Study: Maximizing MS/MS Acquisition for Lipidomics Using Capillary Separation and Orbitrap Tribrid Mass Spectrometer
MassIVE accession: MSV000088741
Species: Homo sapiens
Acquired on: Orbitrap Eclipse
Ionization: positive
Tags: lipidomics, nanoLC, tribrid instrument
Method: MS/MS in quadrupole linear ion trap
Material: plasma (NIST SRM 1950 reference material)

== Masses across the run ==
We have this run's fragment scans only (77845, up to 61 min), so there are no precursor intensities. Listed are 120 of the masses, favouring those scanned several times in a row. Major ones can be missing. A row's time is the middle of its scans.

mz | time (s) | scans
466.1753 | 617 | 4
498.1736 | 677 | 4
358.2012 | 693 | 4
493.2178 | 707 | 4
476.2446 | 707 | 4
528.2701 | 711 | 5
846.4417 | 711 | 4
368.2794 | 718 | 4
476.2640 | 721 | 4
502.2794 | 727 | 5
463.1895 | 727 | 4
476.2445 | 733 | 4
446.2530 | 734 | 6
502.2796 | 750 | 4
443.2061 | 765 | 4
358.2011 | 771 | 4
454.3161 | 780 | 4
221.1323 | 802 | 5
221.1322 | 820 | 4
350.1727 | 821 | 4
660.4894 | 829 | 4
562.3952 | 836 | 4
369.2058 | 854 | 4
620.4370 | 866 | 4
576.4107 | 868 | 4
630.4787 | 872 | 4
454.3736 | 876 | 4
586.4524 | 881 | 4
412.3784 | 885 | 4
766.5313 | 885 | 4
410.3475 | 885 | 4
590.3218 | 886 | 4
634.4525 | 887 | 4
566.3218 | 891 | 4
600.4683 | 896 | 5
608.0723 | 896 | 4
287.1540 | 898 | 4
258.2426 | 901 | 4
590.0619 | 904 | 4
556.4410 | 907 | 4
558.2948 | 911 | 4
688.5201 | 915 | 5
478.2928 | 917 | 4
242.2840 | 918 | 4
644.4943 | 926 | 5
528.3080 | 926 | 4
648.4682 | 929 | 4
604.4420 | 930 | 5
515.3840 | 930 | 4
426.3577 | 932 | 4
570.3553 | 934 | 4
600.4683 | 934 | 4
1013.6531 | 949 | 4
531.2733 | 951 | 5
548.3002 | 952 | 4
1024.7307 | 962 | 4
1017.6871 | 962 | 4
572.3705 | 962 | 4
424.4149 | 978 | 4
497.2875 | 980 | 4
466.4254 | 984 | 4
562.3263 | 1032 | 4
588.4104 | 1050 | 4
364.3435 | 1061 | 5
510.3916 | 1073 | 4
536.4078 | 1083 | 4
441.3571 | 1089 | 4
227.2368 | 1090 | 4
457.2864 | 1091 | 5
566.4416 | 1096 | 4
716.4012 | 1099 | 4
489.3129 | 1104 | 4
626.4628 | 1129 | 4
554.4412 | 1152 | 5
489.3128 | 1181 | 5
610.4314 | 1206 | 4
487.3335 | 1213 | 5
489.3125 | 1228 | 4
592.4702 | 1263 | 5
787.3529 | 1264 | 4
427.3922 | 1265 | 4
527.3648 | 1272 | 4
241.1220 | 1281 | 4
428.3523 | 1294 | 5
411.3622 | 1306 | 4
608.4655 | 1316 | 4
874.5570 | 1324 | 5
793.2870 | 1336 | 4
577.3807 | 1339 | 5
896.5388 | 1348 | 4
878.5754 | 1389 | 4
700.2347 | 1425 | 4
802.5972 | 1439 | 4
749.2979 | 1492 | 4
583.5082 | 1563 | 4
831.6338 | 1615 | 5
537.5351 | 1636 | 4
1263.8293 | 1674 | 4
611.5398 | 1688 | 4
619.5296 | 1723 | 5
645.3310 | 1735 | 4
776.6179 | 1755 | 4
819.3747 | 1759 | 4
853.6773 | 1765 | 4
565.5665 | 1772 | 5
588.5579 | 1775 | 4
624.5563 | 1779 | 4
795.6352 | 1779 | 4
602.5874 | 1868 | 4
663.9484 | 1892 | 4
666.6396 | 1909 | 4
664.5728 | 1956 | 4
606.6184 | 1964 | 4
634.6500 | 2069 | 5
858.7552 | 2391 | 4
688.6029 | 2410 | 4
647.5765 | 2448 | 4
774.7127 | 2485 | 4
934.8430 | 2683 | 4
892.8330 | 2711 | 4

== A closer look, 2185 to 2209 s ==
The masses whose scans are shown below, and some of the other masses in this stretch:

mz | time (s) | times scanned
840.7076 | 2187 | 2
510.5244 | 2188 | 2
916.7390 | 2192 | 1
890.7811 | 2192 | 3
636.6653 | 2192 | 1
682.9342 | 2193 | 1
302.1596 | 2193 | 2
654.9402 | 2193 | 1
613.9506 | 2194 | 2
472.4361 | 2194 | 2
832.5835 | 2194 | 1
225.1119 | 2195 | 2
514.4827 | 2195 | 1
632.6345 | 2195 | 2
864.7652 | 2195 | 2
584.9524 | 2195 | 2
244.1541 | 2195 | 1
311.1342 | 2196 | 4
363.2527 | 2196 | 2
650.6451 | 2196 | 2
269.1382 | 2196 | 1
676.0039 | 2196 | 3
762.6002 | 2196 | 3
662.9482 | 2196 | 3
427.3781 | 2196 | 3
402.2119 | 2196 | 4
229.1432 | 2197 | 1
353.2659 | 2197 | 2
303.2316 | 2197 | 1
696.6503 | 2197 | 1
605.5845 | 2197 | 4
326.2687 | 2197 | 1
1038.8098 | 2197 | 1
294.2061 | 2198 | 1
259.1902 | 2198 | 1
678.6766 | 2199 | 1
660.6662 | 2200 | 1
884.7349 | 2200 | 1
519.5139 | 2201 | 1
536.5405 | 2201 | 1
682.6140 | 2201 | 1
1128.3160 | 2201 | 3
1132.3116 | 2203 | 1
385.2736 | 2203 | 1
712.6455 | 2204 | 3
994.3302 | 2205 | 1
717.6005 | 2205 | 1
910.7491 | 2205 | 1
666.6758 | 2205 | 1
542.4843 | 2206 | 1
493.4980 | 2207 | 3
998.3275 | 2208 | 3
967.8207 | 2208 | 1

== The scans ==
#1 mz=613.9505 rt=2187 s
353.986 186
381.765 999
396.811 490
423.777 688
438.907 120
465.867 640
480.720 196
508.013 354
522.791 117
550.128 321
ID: Likely inorganic or metal-containing ion. Estimated probability 0.65.

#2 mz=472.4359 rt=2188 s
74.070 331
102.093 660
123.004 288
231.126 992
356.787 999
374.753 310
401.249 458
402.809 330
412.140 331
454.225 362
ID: Ion formula probably C28H58NO4+. Much of the strong signal is not assigned to this ion.

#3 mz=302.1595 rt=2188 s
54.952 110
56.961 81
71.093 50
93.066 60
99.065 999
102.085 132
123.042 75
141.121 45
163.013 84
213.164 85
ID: Composition C14H24NO6+; not identified further. This scan alone may not settle the call.

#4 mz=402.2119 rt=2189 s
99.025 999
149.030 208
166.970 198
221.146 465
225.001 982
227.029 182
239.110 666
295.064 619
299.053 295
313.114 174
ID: Likely siloxane background ion. This scan alone may not settle the call. Estimated probability 0.93.

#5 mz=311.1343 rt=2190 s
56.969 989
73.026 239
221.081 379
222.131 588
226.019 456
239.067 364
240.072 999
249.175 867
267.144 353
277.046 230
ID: Likely siloxane background ion. This scan alone may not settle the call. Estimated probability 0.93.

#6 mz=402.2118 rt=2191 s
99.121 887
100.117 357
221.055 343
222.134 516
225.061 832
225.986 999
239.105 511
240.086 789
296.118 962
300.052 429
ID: Likely siloxane background ion. This scan alone may not settle the call. Estimated probability 0.93.

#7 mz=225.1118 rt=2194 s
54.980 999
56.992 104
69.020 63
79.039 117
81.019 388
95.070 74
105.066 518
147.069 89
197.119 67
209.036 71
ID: Composition C12H17O4+; not identified further. This scan alone may not settle the call.

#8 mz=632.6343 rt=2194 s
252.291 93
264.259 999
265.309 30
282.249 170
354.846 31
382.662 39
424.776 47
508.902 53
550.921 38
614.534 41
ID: Composition C42H82NO2+; not identified further. This scan alone may not settle the call. Much of the strong signal is not assigned to this ion.

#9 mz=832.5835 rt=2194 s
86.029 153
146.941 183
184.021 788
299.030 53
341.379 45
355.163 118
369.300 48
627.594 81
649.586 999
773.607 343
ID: Likely formula C46H84NO8P ([M+Na]+, ion C46H84NNaO8P+). Estimated probability 0.90. Likely class: Glycerophospholipids. This scan alone may not settle the call.

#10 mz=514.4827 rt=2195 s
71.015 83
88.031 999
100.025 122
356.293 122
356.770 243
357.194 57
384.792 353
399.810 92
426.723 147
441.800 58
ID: Ion formula probably C31H64NO4+. Estimated probability 0.58.

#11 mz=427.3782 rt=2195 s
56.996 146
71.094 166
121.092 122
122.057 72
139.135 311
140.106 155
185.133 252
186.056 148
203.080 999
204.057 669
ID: Ion formula probably C26H51O4+. This scan alone may not settle the call. Much of the strong signal is not assigned to this ion.

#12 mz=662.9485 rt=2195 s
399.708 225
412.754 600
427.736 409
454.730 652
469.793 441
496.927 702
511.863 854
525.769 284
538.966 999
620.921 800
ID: Likely inorganic or metal-containing ion. Estimated probability 0.65.

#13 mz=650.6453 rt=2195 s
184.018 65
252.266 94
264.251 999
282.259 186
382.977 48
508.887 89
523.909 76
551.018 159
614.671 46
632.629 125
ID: Ion formula probably C42H84NO3+. Much of the strong signal is not assigned to this ion.

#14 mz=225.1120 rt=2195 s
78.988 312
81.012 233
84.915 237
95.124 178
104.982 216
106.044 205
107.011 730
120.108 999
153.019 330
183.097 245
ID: Composition C12H17O4+; not identified further. This scan alone may not settle the call. Much of the strong signal is not assigned to this ion.

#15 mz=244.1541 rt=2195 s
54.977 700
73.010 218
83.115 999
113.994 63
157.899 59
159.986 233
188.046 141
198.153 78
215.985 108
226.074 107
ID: Ion formula probably C12H22NO4+. Much of the strong signal is not assigned to this ion.

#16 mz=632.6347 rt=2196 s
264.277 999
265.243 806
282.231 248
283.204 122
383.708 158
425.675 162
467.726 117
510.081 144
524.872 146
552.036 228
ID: Composition C42H82NO2+; not identified further. This scan alone may not settle the call. Much of the strong signal is not assigned to this ion.

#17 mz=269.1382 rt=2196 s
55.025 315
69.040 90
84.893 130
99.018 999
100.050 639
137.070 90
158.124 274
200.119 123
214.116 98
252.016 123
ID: No annotation.

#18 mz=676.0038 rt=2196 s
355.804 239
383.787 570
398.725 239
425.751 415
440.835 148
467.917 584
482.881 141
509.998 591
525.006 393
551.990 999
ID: Likely inorganic or metal-containing ion. Estimated probability 0.65.

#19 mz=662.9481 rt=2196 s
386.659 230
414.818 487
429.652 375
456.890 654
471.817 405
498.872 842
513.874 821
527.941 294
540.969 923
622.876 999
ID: Likely inorganic or metal-containing ion. Estimated probability 0.65.

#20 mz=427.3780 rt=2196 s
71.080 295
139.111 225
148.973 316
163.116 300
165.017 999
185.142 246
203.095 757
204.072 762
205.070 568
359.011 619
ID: Ion formula probably C26H51O4+. Much of the strong signal is not assigned to this ion.

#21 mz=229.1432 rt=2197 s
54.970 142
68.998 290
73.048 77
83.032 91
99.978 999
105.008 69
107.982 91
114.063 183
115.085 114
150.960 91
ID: Ion formula probably C12H21O4+. This ion alone may not settle the call.

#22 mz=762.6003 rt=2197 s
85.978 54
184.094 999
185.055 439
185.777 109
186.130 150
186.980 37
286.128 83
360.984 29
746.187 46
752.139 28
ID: Ion formula probably C42H85NO8P+.

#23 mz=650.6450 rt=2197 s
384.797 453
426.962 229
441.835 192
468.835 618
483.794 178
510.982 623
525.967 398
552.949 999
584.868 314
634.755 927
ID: Ion formula probably C42H84NO3+. This scan alone may not settle the call. Much of the strong signal is not assigned to this ion.

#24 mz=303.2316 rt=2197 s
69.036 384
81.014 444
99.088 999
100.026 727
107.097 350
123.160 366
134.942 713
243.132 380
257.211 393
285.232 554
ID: Ion formula probably C20H31O2+. Much of the strong signal is not assigned to this ion.

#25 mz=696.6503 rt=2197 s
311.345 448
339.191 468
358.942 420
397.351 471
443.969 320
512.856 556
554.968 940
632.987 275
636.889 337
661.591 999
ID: Ion formula probably C43H86NO5+. Much of the strong signal is not assigned to this ion.

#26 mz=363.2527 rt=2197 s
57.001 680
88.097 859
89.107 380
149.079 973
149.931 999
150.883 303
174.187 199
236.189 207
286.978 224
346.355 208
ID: Ion formula probably C22H35O4+. Much of the strong signal is not assigned to this ion.

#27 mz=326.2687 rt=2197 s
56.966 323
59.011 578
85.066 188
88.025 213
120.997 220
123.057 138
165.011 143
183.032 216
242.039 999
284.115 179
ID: Ion formula probably C19H36NO3+. Much of the strong signal is not assigned to this ion.

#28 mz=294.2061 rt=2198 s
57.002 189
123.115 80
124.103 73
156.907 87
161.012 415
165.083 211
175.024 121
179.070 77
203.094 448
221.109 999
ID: Ion formula probably C17H28NO3+. Much of the strong signal is not assigned to this ion.

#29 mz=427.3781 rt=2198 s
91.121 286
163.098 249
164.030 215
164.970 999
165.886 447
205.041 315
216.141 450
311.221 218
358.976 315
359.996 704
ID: Ion formula probably C26H51O4+. This scan alone may not settle the call. Much of the strong signal is not assigned to this ion.

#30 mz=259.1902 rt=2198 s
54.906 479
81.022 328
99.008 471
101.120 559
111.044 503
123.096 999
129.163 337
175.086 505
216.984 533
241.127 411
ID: No confident match or formula.

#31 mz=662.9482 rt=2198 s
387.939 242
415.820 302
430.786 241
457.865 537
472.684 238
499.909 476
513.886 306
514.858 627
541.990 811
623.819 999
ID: Likely inorganic or metal-containing ion. Estimated probability 0.65.

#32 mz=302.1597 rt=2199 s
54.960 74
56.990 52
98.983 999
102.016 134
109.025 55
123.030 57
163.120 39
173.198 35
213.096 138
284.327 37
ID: Composition C14H24NO6+; not identified further. This scan alone may not settle the call. Much of the strong signal is not assigned to this ion.

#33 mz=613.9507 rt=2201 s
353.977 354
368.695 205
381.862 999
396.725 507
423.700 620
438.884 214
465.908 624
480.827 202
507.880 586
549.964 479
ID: Likely inorganic or metal-containing ion. Estimated probability 0.65.

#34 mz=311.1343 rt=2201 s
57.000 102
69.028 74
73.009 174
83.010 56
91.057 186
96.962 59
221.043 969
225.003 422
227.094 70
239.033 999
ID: Likely siloxane background ion. This scan alone may not settle the call. Estimated probability 0.93.

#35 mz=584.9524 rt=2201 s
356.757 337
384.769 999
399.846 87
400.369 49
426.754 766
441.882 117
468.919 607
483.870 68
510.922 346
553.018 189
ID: Likely inorganic or metal-containing ion. Estimated probability 0.65.

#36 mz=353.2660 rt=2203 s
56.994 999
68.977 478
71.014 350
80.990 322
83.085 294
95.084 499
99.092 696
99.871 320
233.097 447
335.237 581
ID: Unassigned.

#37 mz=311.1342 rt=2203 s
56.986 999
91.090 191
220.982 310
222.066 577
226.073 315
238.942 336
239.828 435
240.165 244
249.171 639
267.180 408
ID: Likely siloxane background ion. This scan alone may not settle the call. Estimated probability 0.93.

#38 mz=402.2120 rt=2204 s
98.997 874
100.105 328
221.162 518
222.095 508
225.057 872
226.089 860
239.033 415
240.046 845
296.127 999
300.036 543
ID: Likely siloxane background ion. This scan alone may not settle the call. Estimated probability 0.93.

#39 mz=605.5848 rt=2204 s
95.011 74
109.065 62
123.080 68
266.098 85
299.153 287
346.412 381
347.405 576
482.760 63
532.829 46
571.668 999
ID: No annotation.

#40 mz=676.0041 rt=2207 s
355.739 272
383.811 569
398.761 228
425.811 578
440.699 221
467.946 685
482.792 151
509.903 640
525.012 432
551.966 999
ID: Likely inorganic or metal-containing ion. Estimated probability 0.65.

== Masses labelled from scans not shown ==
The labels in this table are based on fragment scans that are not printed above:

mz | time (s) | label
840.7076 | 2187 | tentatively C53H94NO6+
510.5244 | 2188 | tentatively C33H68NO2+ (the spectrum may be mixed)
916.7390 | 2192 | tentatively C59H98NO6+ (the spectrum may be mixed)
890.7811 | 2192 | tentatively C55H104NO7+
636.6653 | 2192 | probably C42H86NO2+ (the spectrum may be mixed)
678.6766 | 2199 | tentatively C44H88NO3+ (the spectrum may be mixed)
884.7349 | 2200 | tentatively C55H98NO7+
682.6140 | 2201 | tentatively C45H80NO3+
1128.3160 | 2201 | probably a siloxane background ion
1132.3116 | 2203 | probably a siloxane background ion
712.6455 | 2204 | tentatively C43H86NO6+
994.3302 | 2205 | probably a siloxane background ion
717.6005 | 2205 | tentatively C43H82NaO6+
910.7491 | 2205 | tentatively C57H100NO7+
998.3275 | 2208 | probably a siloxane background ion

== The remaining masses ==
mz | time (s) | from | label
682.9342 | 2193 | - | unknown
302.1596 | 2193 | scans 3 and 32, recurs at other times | probably C14H24NO6+ (perhaps background, or a peak's tail)
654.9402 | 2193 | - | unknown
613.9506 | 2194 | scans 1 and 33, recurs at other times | probably an inorganic or metal-containing ion (perhaps background, or a peak's tail)
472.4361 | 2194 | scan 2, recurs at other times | tentatively C28H58NO4+ (the spectrum may be mixed) (perhaps background, or a peak's tail)
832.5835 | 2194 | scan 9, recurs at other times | probably C46H84NO8P [M+Na]+ (perhaps background, or a peak's tail)
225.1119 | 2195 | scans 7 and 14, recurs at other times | probably C12H17O4+ (perhaps background, or a peak's tail)
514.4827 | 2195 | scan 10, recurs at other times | tentatively C31H64NO4+ (perhaps background, or a peak's tail)
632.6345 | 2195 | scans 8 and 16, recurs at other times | probably C42H82NO2+ (the spectrum may be mixed) (perhaps background, or a peak's tail)
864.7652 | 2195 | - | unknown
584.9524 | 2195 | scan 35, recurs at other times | probably an inorganic or metal-containing ion (perhaps background, or a peak's tail)
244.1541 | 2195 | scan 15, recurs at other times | tentatively C12H22NO4+ (the spectrum may be mixed) (perhaps background, or a peak's tail)
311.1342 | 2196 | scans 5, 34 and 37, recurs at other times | probably a siloxane background ion (perhaps background, or a peak's tail)
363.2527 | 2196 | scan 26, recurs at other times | tentatively C22H35O4+ (the spectrum may be mixed) (perhaps background, or a peak's tail)
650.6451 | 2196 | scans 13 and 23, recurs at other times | tentatively C42H84NO3+ (the spectrum may be mixed) (perhaps background, or a peak's tail)
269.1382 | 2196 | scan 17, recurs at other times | unknown (perhaps background, or a peak's tail)
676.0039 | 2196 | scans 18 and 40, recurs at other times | probably an inorganic or metal-containing ion (perhaps background, or a peak's tail)
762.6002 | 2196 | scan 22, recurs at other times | tentatively C42H85NO8P+ (perhaps background, or a peak's tail)
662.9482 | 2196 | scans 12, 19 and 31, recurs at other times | probably an inorganic or metal-containing ion (perhaps background, or a peak's tail)
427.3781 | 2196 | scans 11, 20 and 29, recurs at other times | tentatively C26H51O4+ (the spectrum may be mixed) (perhaps background, or a peak's tail)
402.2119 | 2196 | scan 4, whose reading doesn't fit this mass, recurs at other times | unknown (perhaps background, or a peak's tail)
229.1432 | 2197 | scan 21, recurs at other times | tentatively C12H21O4+ (perhaps background, or a peak's tail)
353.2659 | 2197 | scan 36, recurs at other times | unknown (perhaps background, or a peak's tail)
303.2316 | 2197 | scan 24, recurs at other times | tentatively C20H31O2+ (the spectrum may be mixed) (perhaps background, or a peak's tail)
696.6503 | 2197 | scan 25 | tentatively C43H86NO5+ (the spectrum may be mixed)
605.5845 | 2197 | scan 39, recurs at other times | unknown (perhaps background, or a peak's tail)
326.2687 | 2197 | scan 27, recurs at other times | tentatively C19H36NO3+ (the spectrum may be mixed) (perhaps background, or a peak's tail)
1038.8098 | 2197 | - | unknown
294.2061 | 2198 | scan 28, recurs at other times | tentatively C17H28NO3+ (the spectrum may be mixed) (perhaps background, or a peak's tail)
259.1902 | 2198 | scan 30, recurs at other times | unknown (perhaps background, or a peak's tail)
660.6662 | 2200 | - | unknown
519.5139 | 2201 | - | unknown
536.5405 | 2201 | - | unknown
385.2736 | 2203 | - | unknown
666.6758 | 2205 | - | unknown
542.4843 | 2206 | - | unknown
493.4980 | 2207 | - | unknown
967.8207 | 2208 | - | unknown